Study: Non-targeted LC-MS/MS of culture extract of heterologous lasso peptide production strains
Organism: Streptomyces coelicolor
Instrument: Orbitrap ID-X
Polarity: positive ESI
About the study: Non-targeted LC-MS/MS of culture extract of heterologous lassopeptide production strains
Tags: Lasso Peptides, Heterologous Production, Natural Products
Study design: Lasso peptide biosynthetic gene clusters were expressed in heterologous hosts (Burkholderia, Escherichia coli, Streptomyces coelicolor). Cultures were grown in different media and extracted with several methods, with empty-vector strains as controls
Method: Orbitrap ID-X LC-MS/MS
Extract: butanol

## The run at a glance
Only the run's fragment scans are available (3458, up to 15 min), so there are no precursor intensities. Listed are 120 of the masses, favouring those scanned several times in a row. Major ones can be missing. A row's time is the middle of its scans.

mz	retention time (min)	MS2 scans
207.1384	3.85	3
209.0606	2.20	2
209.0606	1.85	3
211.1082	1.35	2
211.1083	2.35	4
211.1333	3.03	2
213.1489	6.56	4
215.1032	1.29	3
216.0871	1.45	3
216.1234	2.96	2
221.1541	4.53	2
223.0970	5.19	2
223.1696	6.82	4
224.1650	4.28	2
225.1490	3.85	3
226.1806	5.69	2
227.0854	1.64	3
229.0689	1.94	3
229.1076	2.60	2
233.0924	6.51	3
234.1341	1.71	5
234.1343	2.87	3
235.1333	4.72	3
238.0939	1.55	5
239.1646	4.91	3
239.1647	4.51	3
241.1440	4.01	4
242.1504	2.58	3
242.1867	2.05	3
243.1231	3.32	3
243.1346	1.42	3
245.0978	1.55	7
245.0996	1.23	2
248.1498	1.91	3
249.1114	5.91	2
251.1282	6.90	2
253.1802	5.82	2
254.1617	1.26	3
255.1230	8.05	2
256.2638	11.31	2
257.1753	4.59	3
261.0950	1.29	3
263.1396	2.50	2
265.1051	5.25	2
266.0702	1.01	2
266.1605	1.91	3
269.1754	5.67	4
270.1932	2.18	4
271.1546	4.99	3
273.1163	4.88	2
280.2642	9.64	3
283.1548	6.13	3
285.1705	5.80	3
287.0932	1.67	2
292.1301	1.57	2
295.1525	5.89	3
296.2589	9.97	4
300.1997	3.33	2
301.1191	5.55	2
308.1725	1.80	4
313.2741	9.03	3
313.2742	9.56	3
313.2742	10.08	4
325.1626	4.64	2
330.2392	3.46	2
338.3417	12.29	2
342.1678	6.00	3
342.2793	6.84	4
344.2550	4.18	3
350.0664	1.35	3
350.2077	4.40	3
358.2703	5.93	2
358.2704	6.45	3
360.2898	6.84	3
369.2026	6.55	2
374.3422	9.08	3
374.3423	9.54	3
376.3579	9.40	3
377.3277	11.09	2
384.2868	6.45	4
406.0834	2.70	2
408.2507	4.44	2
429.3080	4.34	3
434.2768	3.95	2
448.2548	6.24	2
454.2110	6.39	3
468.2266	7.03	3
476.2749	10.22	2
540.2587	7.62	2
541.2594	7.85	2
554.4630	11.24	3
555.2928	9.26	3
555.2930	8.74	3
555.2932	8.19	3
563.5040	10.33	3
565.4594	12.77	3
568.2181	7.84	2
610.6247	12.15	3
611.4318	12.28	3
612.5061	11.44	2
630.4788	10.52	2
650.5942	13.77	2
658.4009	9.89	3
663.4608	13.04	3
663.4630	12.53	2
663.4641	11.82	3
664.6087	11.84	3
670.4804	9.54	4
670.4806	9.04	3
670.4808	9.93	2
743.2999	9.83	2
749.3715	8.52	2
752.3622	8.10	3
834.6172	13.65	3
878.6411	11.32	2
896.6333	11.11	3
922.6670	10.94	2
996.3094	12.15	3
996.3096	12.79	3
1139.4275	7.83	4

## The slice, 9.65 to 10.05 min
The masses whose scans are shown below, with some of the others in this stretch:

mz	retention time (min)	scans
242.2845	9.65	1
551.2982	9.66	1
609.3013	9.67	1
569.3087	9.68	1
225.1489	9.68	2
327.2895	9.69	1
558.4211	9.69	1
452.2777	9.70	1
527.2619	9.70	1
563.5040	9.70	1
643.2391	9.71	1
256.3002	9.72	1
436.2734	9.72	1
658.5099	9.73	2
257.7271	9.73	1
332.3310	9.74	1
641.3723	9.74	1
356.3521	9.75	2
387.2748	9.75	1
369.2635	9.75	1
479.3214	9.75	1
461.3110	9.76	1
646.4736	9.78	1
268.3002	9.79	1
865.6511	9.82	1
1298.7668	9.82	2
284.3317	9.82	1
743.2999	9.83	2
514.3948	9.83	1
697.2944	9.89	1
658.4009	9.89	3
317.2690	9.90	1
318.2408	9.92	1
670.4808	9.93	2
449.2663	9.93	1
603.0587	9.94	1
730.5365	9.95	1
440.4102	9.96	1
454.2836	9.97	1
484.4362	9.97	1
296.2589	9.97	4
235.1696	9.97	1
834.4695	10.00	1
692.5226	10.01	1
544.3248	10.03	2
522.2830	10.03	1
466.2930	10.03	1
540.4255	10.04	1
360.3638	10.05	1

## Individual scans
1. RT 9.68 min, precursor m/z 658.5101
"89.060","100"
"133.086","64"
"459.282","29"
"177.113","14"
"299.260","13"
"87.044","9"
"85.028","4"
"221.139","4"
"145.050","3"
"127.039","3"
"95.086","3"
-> C33H72NO11+; most likely C33H68O11 as [M+NH4]+. No structure assigned. Confidence 0.76.
Peak formulas, by exact mass: 299.260 C21H33N+•; 177.113 C8H17O4+; 133.086 C6H13O3+; 89.060 C4H9O2+; 87.044 C4H7O2+; 85.028 C4H5O2+
Ranked candidates for C33H68O11 [M+NH4]+: C13-Alcohol-10-ethoxylate, CCCCCCCCCCCCCOCCOCCOCCOCCOCCOCCOCCOCCOCCOCCO, p=0.23; CCCCCCCCCCCC(C)OCCOCCOCCOCCOCCOCCOCCOCCOCCOCCO, p=0.20; CC(C)CCCCCCCCCCOCCOCCOCCOCCOCCOCCOCCOCCOCCOCCO, p=0.05; not listed, p=0.52

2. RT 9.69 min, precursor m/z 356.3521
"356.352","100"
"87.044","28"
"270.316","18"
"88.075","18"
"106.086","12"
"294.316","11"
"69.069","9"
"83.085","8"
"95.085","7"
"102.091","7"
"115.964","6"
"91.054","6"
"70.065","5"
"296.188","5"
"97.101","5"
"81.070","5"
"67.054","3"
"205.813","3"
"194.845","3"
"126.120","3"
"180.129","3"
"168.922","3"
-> Best ion formula, uncertain: C22H46NO2+. Confidence 0.57.
Peak formulas, by exact mass: 356.352 precursor; 294.316 C20H40N+ (loss of C2H6O2); 270.316 C18H40N+ (loss of C4H6O2); 106.086 C4H12NO2+; 102.091 C5H12NO+; 97.101 C7H13+; 95.085 C7H11+; 91.054 C7H7+; 88.075 C4H10NO+; 87.044 C4H7O2+; 83.085 C6H11+; 81.070 C6H9+; 70.065 C4H8N+; 69.069 C5H9+; 67.054 C5H7+
Ranked candidates for C22H45NO2 [M+H]+: n-oleyldiethanolamine, CCCCCCCCC=CCCCCCCCCN(CCO)CCO, p=0.52; not listed, p=0.48

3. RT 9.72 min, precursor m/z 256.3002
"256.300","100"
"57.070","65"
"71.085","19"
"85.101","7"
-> Composition C17H38N+; not identified further. Confidence 1.00. Likely class: Organonitrogen compounds.
Peak formulas, by exact mass: 256.300 precursor; 85.101 C6H13+; 71.085 C5H11+; 57.070 C4H9+

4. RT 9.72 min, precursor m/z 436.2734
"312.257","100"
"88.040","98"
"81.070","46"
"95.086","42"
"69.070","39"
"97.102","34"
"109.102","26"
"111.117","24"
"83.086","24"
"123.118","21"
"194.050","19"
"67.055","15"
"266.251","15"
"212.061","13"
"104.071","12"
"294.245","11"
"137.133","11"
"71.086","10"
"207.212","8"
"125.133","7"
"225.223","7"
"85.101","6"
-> C21H42NO6S+; most likely C21H41NO6S as [M+H]+. No structure assigned. Confidence 0.76.
Peak formulas, by exact mass: 137.133 C10H17+; 125.133 C9H17+; 123.118 C9H15+; 111.117 C8H15+; 109.102 C8H13+; 104.071 C4H10NO2+; 97.102 C7H13+; 95.086 C7H11+; 88.040 C3H6NO2+; 85.101 C6H13+; 83.086 C6H11+; 81.070 C6H9+; 71.086 C5H11+; 69.070 C5H9+; 67.055 C5H7+
Ranked candidates for C21H41NO6S [M+H]+: 2-(octadecanoylamino)-3-sulfopropanoic acid, CCCCCCCCCCCCCCCCCC(=O)NC(CS(=O)(=O)O)C(=O)O, p=0.09; CCCCCCCCCCCCCCC(=O)NC(CSOCC(O)CO)C(=O)O (in silico), p=0.03; not listed, p=0.88

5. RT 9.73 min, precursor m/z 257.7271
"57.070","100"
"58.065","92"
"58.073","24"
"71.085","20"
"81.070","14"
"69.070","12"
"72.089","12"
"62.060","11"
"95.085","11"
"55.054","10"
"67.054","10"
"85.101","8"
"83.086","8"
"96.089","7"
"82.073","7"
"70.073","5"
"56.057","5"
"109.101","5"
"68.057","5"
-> Low-mass fragments fit 57.070 C4H9+, 55.054 C4H7+.

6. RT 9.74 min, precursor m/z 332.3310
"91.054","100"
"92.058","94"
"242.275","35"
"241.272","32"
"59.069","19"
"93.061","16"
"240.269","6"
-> Benzyl-dimethyl-tetradecylammonium, CCCCCCCCCCCCCC[N+](C)(C)Cc1ccccc1 or a close isomer (C23H42N, [M]+). Some main peaks are unassigned, so the spectrum may be mixed.

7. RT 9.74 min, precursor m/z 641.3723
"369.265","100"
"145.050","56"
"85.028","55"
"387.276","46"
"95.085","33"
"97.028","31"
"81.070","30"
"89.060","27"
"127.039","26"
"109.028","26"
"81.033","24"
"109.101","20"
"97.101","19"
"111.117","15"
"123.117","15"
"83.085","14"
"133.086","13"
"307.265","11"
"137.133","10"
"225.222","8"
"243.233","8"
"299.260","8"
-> C30H57O14+; most likely C30H56O14 as [M+H]+. No structure assigned. Confidence 0.79.
Peak formulas, by exact mass: 225.222 C15H29O+; 145.050 C6H9O4+; 137.133 C10H17+; 133.086 C6H13O3+; 127.039 C6H7O3+; 123.117 C9H15+; 111.117 C8H15+; 109.101 C8H13+; 109.028 C6H5O2+; 97.101 C7H13+; 97.028 C5H5O2+; 95.085 C7H11+; 89.060 C4H9O2+; 85.028 C4H5O2+; 83.085 C6H11+; 81.070 C6H9+; 81.033 C5H5O+

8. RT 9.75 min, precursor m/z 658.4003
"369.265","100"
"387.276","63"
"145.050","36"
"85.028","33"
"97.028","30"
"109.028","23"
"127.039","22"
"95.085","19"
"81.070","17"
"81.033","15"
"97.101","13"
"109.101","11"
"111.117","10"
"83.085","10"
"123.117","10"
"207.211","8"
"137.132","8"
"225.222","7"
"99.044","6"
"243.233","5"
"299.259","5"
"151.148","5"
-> Best ion formula, uncertain: C30H60NO14+. Confidence 0.56.
Peak formulas, by exact mass: 243.233 C15H31O2+; 225.222 C15H29O+; 207.211 C15H27+; 151.148 C11H19+; 145.050 C6H9O4+; 137.132 C10H17+; 127.039 C6H7O3+; 123.117 C9H15+; 111.117 C8H15+; 109.101 C8H13+; 109.028 C6H5O2+; 99.044 C5H7O2+; 97.101 C7H13+; 97.028 C5H5O2+; 95.085 C7H11+; 85.028 C4H5O2+; 83.085 C6H11+; 81.070 C6H9+; 81.033 C5H5O+

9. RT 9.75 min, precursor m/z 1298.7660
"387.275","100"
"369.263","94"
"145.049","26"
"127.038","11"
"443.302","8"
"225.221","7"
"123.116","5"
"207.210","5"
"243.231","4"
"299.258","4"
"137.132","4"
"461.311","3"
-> Best ion formula, uncertain: C60H116NO28+. Another ion of the same compound would help confirm this. Confidence 0.73.
Peak formulas, by exact mass: 443.302 C24H43O7+; 387.275 C21H39O6+; 369.263 C21H37O5+; 299.258 C18H35O3+; 243.231 C15H31O2+; 225.221 C15H29O+; 207.210 C15H27+; 145.049 C6H9O4+; 127.038 C6H7O3+; 123.116 C9H15+

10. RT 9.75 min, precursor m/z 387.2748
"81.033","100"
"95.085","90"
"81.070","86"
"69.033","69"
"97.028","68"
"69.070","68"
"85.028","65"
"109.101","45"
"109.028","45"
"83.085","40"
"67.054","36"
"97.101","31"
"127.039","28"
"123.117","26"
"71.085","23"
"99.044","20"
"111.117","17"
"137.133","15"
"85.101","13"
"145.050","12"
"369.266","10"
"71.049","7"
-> Composition C21H39O6+; not identified further. Confidence 0.97.
Peak formulas, by exact mass: 145.050 C6H9O4+; 137.133 C10H17+; 127.039 C6H7O3+; 123.117 C9H15+; 111.117 C8H15+; 109.101 C8H13+; 109.028 C6H5O2+; 99.044 C5H7O2+; 97.101 C7H13+; 97.028 C5H5O2+; 95.085 C7H11+; 85.101 C6H13+; 85.028 C4H5O2+; 83.085 C6H11+; 81.070 C6H9+; 81.033 C5H5O+; 71.085 C5H11+; 71.049 C4H7O+; 69.070 C5H9+; 69.033 C4H5O+; 67.054 C5H7+

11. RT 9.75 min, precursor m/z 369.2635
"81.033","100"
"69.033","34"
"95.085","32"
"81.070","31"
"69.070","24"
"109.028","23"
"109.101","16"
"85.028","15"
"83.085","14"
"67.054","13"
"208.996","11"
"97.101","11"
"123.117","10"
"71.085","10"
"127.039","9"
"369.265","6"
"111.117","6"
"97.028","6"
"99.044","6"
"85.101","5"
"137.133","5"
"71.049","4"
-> Composition C21H37O5+; not identified further. Another ion of the same compound would help confirm this. Confidence 0.91.
Peak formulas, by exact mass: 369.265 precursor; 137.133 C10H17+; 127.039 C6H7O3+; 123.117 C9H15+; 111.117 C8H15+; 109.101 C8H13+; 109.028 C6H5O2+; 99.044 C5H7O2+; 97.101 C7H13+; 97.028 C5H5O2+; 95.085 C7H11+; 85.101 C6H13+; 85.028 C4H5O2+; 83.085 C6H11+; 81.070 C6H9+; 81.033 C5H5O+; 71.085 C5H11+; 69.070 C5H9+; 69.033 C4H5O+; 67.054 C5H7+

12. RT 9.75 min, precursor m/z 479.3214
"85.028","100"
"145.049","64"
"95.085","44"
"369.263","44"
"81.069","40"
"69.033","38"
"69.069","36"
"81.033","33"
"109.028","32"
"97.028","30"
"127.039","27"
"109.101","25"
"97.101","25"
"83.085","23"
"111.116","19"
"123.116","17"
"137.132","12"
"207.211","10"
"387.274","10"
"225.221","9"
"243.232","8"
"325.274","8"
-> C24H47O9+; most likely C24H46O9 as [M+H]+. No structure assigned. Confidence 0.76.
Peak formulas, by exact mass: 387.274 C21H39O6+ (loss of C3H8O3); 369.263 C21H37O5+; 325.274 C20H37O3+; 243.232 C15H31O2+; 225.221 C15H29O+; 207.211 C15H27+; 145.049 C6H9O4+; 137.132 C10H17+; 127.039 C6H7O3+; 123.116 C9H15+; 111.116 C8H15+; 109.101 C8H13+; 109.028 C6H5O2+; 97.101 C7H13+; 97.028 C5H5O2+; 95.085 C7H11+; 85.028 C4H5O2+; 83.085 C6H11+; 81.069 C6H9+; 81.033 C5H5O+; 69.069 C5H9+; 69.033 C4H5O+

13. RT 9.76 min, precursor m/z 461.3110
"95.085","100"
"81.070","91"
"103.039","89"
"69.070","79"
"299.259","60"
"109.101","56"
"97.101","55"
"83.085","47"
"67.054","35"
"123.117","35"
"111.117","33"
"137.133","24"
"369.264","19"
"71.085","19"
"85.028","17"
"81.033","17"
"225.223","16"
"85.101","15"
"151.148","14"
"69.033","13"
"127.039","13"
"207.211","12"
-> Comes out with scan 12, and the two masses fit one molecule, C24H46O9, as [M+H]+ there and [M+H-H2O]+ here. The ion is then C24H45O8+.
Peak formulas, by exact mass: 369.264 C21H37O5+ (loss of C3H8O3); 207.211 C15H27+; 151.148 C11H19+; 137.133 C10H17+; 127.039 C6H7O3+; 123.117 C9H15+; 111.117 C8H15+; 109.101 C8H13+; 103.039 C4H7O3+; 97.101 C7H13+; 95.085 C7H11+; 85.101 C6H13+; 85.028 C4H5O2+; 83.085 C6H11+; 81.070 C6H9+; 81.033 C5H5O+; 71.085 C5H11+; 69.070 C5H9+; 69.033 C4H5O+; 67.054 C5H7+

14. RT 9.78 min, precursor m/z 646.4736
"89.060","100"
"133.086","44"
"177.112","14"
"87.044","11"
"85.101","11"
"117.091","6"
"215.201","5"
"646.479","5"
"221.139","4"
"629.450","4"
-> Level 3: related to the [M+NH4]+ ion of Polidocanol, CCCCCCCCCCCCOCCOCCOCCOCCOCCOCCOCCOCCOCCO, with +CH2O2 (+46.0055 Da). Likely C31H64O12, observed as [M+NH4]+. The scaffold is a hypothesis.
Peak formulas, by exact mass: 646.479 precursor; 221.139 C10H21O5+; 215.201 C13H27O2+; 177.112 C8H17O4+; 133.086 C6H13O3+; 117.091 C6H13O2+; 89.060 C4H9O2+; 87.044 C4H7O2+; 85.101 C6H13+

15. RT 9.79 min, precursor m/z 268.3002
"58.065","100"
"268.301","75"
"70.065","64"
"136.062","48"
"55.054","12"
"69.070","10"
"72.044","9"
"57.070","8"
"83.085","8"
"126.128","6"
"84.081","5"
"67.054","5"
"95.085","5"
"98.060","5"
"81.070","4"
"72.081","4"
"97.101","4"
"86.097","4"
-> Composition C18H38N+; not identified further. Confidence 0.91.
Peak formulas, by exact mass: 268.301 precursor; 126.128 C8H16N+; 95.085 C7H11+; 84.081 C5H10N+; 83.085 C6H11+; 81.070 C6H9+; 72.081 C4H10N+; 70.065 C4H8N+; 69.070 C5H9+; 67.054 C5H7+; 58.065 C3H8N+; 57.070 C4H9+; 55.054 C4H7+

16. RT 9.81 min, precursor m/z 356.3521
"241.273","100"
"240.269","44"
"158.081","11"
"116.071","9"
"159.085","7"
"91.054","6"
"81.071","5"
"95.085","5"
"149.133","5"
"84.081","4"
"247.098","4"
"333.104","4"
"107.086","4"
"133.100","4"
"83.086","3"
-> Best ion formula, uncertain: C22H46NO2+. Some main peaks are unassigned, so the spectrum may be mixed.

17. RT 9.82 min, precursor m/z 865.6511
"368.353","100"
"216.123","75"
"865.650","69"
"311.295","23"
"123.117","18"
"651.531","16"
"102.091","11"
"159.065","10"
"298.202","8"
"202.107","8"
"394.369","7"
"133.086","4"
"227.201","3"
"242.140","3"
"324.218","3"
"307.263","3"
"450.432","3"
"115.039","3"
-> Low-mass fragments fit 123.117 C9H15+, 102.091 C5H12NO+.

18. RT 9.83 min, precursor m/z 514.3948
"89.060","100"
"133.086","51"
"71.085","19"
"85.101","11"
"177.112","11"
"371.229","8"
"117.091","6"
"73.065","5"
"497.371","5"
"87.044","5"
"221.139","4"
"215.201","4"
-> C25H56NO9+; most likely C25H52O9 as [M+NH4]+. No structure assigned. Confidence 0.94.
Peak formulas, by exact mass: 371.229 C16H35O9+; 215.201 C13H27O2+; 177.112 C8H17O4+; 133.086 C6H13O3+; 117.091 C6H13O2+; 89.060 C4H9O2+; 87.044 C4H7O2+; 85.101 C6H13+; 73.065 C4H9O+; 71.085 C5H11+
Ranked candidates for C25H52O9 [M+NH4]+: CCCCCCCCCOCCOCCOCCOCCOCCOCCOCCOCCO, p=0.46; CC(C)CCCCCCOCCOCCOCCOCCOCCOCCOCCOCCO (in silico), p=0.03; not listed, p=0.51

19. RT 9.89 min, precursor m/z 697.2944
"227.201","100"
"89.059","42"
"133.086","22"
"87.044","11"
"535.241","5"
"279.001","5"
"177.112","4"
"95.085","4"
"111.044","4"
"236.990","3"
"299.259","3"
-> Low-mass fragments fit 133.086 C6H13O3+, 89.059 C4H9O2+, 87.044 C4H7O2+. Ranked ion formulas (unconfirmed): C31H45N4O14+, score 0.09.

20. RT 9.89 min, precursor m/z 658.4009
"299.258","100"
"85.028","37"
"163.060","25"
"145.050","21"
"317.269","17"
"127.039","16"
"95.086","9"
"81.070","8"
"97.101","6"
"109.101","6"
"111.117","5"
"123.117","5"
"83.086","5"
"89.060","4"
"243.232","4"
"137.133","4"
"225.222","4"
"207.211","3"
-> Best ion formula, uncertain: C30H60NO14+.
Peak formulas, by exact mass: 317.269 C18H37O4+; 299.258 C18H35O3+; 163.060 C6H11O5+; 145.050 C6H9O4+; 127.039 C6H7O3+; 123.117 C9H15+; 111.117 C8H15+; 109.101 C8H13+; 97.101 C7H13+; 95.086 C7H11+; 89.060 C4H9O2+; 85.028 C4H5O2+; 83.086 C6H11+; 81.070 C6H9+

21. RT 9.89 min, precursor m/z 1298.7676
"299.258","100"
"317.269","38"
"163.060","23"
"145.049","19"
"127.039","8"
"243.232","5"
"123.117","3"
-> Best ion formula, uncertain: C60H116NO28+.
Peak formulas, by exact mass: 317.269 C18H37O4+; 299.258 C18H35O3+; 243.232 C15H31O2+; 163.060 C6H11O5+; 145.049 C6H9O4+; 127.039 C6H7O3+

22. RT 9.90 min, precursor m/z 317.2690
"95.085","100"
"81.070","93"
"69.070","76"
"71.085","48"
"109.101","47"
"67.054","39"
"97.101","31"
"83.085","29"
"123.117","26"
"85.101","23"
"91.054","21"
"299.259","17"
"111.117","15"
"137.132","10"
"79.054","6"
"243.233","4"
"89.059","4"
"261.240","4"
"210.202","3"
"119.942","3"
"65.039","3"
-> Composition C18H37O4+; not identified further. Confidence 1.00.
Peak formulas, by exact mass: 299.259 C18H35O3+ (loss of H2O); 137.132 C10H17+; 123.117 C9H15+; 111.117 C8H15+; 109.101 C8H13+; 97.101 C7H13+; 95.085 C7H11+; 91.054 C7H7+; 85.101 C6H13+; 83.085 C6H11+; 81.070 C6H9+; 79.054 C6H7+; 71.085 C5H11+; 69.070 C5H9+; 67.054 C5H7+

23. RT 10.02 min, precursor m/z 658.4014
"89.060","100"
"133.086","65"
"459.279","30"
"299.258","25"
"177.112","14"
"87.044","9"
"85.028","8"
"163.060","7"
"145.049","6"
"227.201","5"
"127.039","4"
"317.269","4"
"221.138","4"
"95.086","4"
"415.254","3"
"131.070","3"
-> Best ion formula, uncertain: C30H60NO14+.
Peak formulas, by exact mass: 459.279 C20H43O11+; 317.269 C18H37O4+; 299.258 C18H35O3+; 227.201 C14H27O2+; 177.112 C8H17O4+; 163.060 C6H11O5+; 145.049 C6H9O4+; 133.086 C6H13O3+; 127.039 C6H7O3+; 89.060 C4H9O2+; 87.044 C4H7O2+; 85.028 C4H5O2+

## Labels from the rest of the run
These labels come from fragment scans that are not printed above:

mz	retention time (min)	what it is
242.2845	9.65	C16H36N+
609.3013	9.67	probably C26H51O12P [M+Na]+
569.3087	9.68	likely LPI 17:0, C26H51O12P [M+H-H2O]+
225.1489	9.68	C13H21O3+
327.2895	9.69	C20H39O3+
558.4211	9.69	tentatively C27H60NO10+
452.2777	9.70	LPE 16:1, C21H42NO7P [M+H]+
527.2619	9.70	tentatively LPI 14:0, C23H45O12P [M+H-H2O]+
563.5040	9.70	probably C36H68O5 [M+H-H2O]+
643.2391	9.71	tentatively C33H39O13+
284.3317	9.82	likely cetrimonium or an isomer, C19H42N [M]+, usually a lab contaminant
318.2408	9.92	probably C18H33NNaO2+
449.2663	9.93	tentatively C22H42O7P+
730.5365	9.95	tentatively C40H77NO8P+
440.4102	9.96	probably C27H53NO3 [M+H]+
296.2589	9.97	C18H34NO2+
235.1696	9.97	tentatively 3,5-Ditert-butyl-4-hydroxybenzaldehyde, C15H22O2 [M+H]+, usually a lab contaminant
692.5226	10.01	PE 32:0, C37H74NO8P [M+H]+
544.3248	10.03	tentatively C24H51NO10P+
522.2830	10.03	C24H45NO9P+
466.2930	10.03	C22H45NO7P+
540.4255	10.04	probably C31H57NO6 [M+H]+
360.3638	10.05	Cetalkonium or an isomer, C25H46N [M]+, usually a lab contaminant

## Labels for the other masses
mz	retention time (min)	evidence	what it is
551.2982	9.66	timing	probably [M+H-2H2O]+ of the molecule that gives 569.3087 (likely LPI 17:0)
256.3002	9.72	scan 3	C17H38N+
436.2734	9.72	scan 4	probably C21H41NO6S [M+H]+
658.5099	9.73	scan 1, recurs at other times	probably C33H68O11 [M+NH4]+ (perhaps background, or a peak's tail)
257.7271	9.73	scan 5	no label
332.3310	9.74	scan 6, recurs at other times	likely Benzyl-dimethyl-tetradecylammonium or an isomer, C23H42N [M]+ (the spectrum may be mixed), usually a lab contaminant (perhaps background, or a peak's tail)
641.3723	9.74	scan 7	probably C30H56O14 [M+H]+
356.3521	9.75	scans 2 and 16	tentatively C22H46NO2+
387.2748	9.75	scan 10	C21H39O6+
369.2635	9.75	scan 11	probably C21H37O5+
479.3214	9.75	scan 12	probably C24H46O9 [M+H]+
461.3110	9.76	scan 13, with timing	probably [M+H-H2O]+ of the molecule that gives 479.3214 (C24H46O9)
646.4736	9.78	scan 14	probably C31H64O12 [M+NH4]+
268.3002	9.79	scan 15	C18H38N+
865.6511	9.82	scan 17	no label
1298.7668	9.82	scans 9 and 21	tentatively C60H116NO28+
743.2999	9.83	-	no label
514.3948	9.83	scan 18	probably C25H52O9 [M+NH4]+
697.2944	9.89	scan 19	no label
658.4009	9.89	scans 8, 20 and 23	tentatively C30H60NO14+
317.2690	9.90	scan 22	C18H37O4+
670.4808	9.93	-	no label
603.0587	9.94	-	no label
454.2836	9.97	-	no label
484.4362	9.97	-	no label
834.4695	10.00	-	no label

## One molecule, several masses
- At 9.68 min, 2 masses probably come from one molecule, likely LPI 17:0 (C26H51O12P): 569.3087 [M+H-H2O]+ and 551.2982 [M+H-2H2O]+.
- At 9.75 min, 2 masses probably come from one molecule, C24H46O9: 479.3214 [M+H]+ and 461.3110 [M+H-H2O]+.